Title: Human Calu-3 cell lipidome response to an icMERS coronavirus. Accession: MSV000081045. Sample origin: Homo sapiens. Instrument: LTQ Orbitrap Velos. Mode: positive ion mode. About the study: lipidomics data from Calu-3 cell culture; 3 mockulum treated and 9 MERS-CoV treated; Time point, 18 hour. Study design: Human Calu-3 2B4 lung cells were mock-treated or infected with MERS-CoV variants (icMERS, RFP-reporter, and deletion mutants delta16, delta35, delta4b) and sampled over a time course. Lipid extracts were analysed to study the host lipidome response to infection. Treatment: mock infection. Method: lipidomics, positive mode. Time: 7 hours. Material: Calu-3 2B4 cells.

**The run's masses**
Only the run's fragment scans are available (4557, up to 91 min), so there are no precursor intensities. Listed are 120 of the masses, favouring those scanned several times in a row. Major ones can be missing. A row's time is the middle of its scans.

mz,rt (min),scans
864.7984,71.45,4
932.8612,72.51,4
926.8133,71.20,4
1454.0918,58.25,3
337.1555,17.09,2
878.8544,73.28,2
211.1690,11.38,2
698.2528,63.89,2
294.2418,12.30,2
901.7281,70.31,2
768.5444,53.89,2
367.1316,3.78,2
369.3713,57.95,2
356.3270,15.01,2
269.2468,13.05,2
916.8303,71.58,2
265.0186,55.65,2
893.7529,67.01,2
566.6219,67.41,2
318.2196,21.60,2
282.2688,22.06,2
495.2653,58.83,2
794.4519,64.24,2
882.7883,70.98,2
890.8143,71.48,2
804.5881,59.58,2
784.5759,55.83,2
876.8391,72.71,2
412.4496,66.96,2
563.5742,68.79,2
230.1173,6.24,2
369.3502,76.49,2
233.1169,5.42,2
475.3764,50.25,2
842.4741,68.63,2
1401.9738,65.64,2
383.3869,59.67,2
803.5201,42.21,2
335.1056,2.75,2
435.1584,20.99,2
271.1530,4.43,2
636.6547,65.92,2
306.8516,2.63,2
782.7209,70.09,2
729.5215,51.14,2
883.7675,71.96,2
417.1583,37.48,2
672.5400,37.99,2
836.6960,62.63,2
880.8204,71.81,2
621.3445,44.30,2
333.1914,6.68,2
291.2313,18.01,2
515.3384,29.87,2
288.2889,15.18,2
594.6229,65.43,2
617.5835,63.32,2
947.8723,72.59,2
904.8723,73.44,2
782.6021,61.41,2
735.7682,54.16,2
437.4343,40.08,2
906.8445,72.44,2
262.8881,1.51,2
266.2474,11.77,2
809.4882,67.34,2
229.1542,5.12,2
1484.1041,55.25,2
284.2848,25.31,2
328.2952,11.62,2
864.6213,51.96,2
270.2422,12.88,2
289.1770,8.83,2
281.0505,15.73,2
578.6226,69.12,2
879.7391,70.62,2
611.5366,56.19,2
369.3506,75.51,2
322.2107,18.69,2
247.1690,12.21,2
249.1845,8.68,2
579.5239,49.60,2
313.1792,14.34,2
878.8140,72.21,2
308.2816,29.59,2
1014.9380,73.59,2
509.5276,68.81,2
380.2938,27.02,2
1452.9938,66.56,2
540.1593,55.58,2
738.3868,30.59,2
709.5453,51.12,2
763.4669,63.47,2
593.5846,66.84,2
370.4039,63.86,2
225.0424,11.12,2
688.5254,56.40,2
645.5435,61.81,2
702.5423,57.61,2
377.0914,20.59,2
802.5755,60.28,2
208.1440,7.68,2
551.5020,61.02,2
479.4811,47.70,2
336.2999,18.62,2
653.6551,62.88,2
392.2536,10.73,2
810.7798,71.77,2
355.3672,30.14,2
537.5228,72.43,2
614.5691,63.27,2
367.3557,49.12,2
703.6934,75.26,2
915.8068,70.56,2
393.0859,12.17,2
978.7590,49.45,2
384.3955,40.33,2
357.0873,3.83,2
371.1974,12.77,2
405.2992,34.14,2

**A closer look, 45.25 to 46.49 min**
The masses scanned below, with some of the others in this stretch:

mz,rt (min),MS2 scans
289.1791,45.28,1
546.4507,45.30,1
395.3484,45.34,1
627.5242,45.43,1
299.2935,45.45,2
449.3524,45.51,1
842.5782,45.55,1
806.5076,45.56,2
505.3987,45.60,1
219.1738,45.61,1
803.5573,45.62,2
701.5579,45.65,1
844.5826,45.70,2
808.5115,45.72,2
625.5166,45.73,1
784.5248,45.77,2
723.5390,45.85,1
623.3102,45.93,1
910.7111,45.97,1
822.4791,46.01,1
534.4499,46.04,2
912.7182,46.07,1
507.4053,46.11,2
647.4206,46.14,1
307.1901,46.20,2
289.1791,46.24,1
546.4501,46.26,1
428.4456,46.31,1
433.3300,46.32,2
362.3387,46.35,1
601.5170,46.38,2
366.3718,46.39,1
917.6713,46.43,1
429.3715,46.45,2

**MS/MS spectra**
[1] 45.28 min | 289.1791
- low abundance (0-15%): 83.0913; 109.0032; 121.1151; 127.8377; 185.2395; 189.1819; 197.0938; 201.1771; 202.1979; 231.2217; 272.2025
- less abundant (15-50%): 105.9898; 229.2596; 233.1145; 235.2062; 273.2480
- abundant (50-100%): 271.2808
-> Tentative composition C18H25O3+. A better scan would help confirm this. Some main peaks are unassigned, so the spectrum may be mixed.

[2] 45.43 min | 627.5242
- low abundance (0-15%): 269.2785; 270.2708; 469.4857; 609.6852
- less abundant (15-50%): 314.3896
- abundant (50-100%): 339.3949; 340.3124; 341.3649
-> Tentative composition C41H69O4+. What was isolated is the M+2 isotope of that ion.

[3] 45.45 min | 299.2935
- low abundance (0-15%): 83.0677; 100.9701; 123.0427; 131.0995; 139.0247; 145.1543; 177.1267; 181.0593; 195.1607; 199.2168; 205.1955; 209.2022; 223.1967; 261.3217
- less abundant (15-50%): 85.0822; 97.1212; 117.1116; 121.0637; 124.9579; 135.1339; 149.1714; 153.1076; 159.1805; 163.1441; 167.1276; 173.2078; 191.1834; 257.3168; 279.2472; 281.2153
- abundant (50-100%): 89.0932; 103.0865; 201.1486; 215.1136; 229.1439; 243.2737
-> Ion formula C19H39O2+; adduct and structure open. A better scan would help confirm this. Some main peaks are unassigned, so the spectrum may be mixed.

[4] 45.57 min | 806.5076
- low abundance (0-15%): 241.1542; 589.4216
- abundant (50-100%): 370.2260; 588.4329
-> Ion C48H69N3NaO6+, likely [M+Na]+ of C48H69N3O6; structure open. A better scan would help confirm this.
Assigned peaks: 241.1542 C12H21N2O3+

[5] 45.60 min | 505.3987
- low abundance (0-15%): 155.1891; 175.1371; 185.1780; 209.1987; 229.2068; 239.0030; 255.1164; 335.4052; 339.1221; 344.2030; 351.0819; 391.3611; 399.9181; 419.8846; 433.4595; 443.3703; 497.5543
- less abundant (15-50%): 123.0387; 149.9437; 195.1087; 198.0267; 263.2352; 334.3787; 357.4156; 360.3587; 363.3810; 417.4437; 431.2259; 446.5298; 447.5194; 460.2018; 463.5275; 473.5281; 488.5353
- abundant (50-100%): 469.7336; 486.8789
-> Tentative composition C30H53N2O4+. A better scan would help confirm this. Some main peaks are unassigned, so the spectrum may be mixed.

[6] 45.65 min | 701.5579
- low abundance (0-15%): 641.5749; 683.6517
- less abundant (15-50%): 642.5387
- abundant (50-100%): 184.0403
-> Likely the lipid SM 34:2;O2 (C39H77N2O6P, [M+H]+). A better scan would help confirm this.

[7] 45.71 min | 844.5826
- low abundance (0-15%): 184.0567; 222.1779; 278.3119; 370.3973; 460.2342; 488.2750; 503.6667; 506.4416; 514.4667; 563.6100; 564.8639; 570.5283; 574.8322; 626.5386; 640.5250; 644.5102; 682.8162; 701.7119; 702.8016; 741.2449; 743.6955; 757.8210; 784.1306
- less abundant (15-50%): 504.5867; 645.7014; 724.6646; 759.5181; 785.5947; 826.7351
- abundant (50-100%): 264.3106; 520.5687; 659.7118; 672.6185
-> Tentative composition C49H83NO8P+.

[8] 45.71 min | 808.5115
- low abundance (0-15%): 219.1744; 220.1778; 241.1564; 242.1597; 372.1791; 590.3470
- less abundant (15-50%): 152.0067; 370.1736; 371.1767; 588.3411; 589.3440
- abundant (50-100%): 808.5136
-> Tentative composition C48H69N3NaO6+. What was isolated is the M+2 isotope of that ion.

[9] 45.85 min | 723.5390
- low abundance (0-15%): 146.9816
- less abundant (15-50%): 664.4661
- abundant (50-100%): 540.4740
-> Tentatively the lipid SM 34:2;O2 (C39H77N2O6P, [M+Na]+).
Assigned peaks: 146.9816 C2H5NaO4P+; 540.4740 C34H63NNaO2+; 664.4661 C36H68NNaO6P+ loss of C3H9N

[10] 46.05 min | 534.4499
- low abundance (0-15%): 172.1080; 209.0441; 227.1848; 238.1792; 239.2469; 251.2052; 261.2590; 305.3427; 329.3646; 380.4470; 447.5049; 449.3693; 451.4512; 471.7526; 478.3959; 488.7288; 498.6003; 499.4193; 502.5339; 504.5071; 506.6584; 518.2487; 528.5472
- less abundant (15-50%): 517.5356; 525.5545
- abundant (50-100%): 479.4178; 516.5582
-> Ion formula C33H60NO4+; adduct and structure open. A better scan would help confirm this. Some main peaks are unassigned, so the spectrum may be mixed.

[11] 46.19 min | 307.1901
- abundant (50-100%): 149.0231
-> Ion C18H27O4+, likely [M+H]+ of C18H26O4; structure open.
Assigned peaks: 149.0231 C8H5O3+

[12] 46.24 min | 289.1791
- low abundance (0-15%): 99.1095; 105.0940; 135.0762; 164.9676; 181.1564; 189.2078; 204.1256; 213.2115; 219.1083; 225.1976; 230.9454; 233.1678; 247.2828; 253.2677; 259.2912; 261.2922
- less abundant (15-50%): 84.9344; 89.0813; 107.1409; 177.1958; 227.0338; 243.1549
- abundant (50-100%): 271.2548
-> Tentative composition C18H25O3+. A better scan would help confirm this. Some main peaks are unassigned, so the spectrum may be mixed.

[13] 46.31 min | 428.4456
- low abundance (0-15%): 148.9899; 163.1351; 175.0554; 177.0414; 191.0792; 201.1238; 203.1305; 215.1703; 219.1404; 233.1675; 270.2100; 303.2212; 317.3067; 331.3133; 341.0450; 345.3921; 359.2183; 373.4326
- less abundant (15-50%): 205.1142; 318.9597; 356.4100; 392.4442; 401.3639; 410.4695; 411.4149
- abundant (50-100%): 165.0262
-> Ion formula C27H58NO2+; adduct and structure open. A better scan would help confirm this.

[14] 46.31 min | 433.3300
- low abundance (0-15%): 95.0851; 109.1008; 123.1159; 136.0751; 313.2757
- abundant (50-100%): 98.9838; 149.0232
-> Tentative composition C27H45O4+.
Chance of each structure for C27H44O4 [M+H]+: 2-O-decyl 1-O-nonyl benzene-1,2-dicarboxylate, CCCCCCCCCCOC(=O)c1ccccc1C(=O)OCCCCCCCCC (16%); not listed (84%)
Assigned peaks: 95.0851 C7H11+; 109.1008 C8H13+; 123.1159 C9H15+; 149.0232 C8H5O3+

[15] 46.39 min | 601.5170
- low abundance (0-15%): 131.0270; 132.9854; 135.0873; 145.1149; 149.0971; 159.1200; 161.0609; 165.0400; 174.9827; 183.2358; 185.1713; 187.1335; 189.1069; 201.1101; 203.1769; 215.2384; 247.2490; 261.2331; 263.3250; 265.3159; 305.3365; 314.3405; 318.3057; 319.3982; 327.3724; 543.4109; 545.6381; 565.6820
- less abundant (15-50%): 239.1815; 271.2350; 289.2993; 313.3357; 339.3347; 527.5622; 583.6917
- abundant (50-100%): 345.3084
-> Tentative composition C39H69O4+. Some main peaks are unassigned, so the spectrum may be mixed.

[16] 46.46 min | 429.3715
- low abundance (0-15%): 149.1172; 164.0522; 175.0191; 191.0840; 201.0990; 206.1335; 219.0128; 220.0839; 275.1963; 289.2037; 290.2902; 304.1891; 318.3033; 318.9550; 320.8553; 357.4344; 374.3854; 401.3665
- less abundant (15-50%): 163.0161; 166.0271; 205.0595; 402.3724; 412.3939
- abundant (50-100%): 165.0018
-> Ion formula C29H49O2+; adduct and structure open. A better scan would help confirm this. Some main peaks are unassigned, so the spectrum may be mixed.

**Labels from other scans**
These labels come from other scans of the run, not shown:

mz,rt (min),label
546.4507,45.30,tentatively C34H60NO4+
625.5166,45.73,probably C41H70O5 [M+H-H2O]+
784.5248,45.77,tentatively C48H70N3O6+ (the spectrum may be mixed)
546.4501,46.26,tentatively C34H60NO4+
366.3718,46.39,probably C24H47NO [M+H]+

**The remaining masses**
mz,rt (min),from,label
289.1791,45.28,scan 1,tentatively C18H25O3+ (the spectrum may be mixed)
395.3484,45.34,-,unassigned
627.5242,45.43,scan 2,perhaps an isotope peak of C41H69O4+
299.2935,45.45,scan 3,probably C19H39O2+ (the spectrum may be mixed)
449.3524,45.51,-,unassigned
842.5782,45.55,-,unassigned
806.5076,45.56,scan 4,probably C48H69N3O6 [M+Na]+
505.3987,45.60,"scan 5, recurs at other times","tentatively C30H53N2O4+ (the spectrum may be mixed) (perhaps background, or a peak's tail)"
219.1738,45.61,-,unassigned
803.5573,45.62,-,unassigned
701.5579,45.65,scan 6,"likely SM 34:2;O2, C39H77N2O6P [M+H]+"
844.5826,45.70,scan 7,tentatively C49H83NO8P+
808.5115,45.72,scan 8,perhaps an isotope peak of C48H69N3NaO6+
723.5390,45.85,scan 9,"tentatively SM 34:2;O2, C39H77N2O6P [M+Na]+"
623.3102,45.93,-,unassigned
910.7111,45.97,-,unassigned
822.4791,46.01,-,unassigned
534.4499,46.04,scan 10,probably C33H60NO4+ (the spectrum may be mixed)
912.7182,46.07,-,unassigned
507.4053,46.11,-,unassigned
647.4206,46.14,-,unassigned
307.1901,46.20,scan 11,probably C18H26O4 [M+H]+
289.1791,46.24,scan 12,tentatively C18H25O3+ (the spectrum may be mixed)
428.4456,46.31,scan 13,probably C27H58NO2+
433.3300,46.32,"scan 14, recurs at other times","tentatively C27H45O4+ (perhaps background, or a peak's tail)"
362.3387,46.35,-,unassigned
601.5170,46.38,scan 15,tentatively C39H69O4+ (the spectrum may be mixed)
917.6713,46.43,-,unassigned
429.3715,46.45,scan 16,probably C29H49O2+ (the spectrum may be mixed)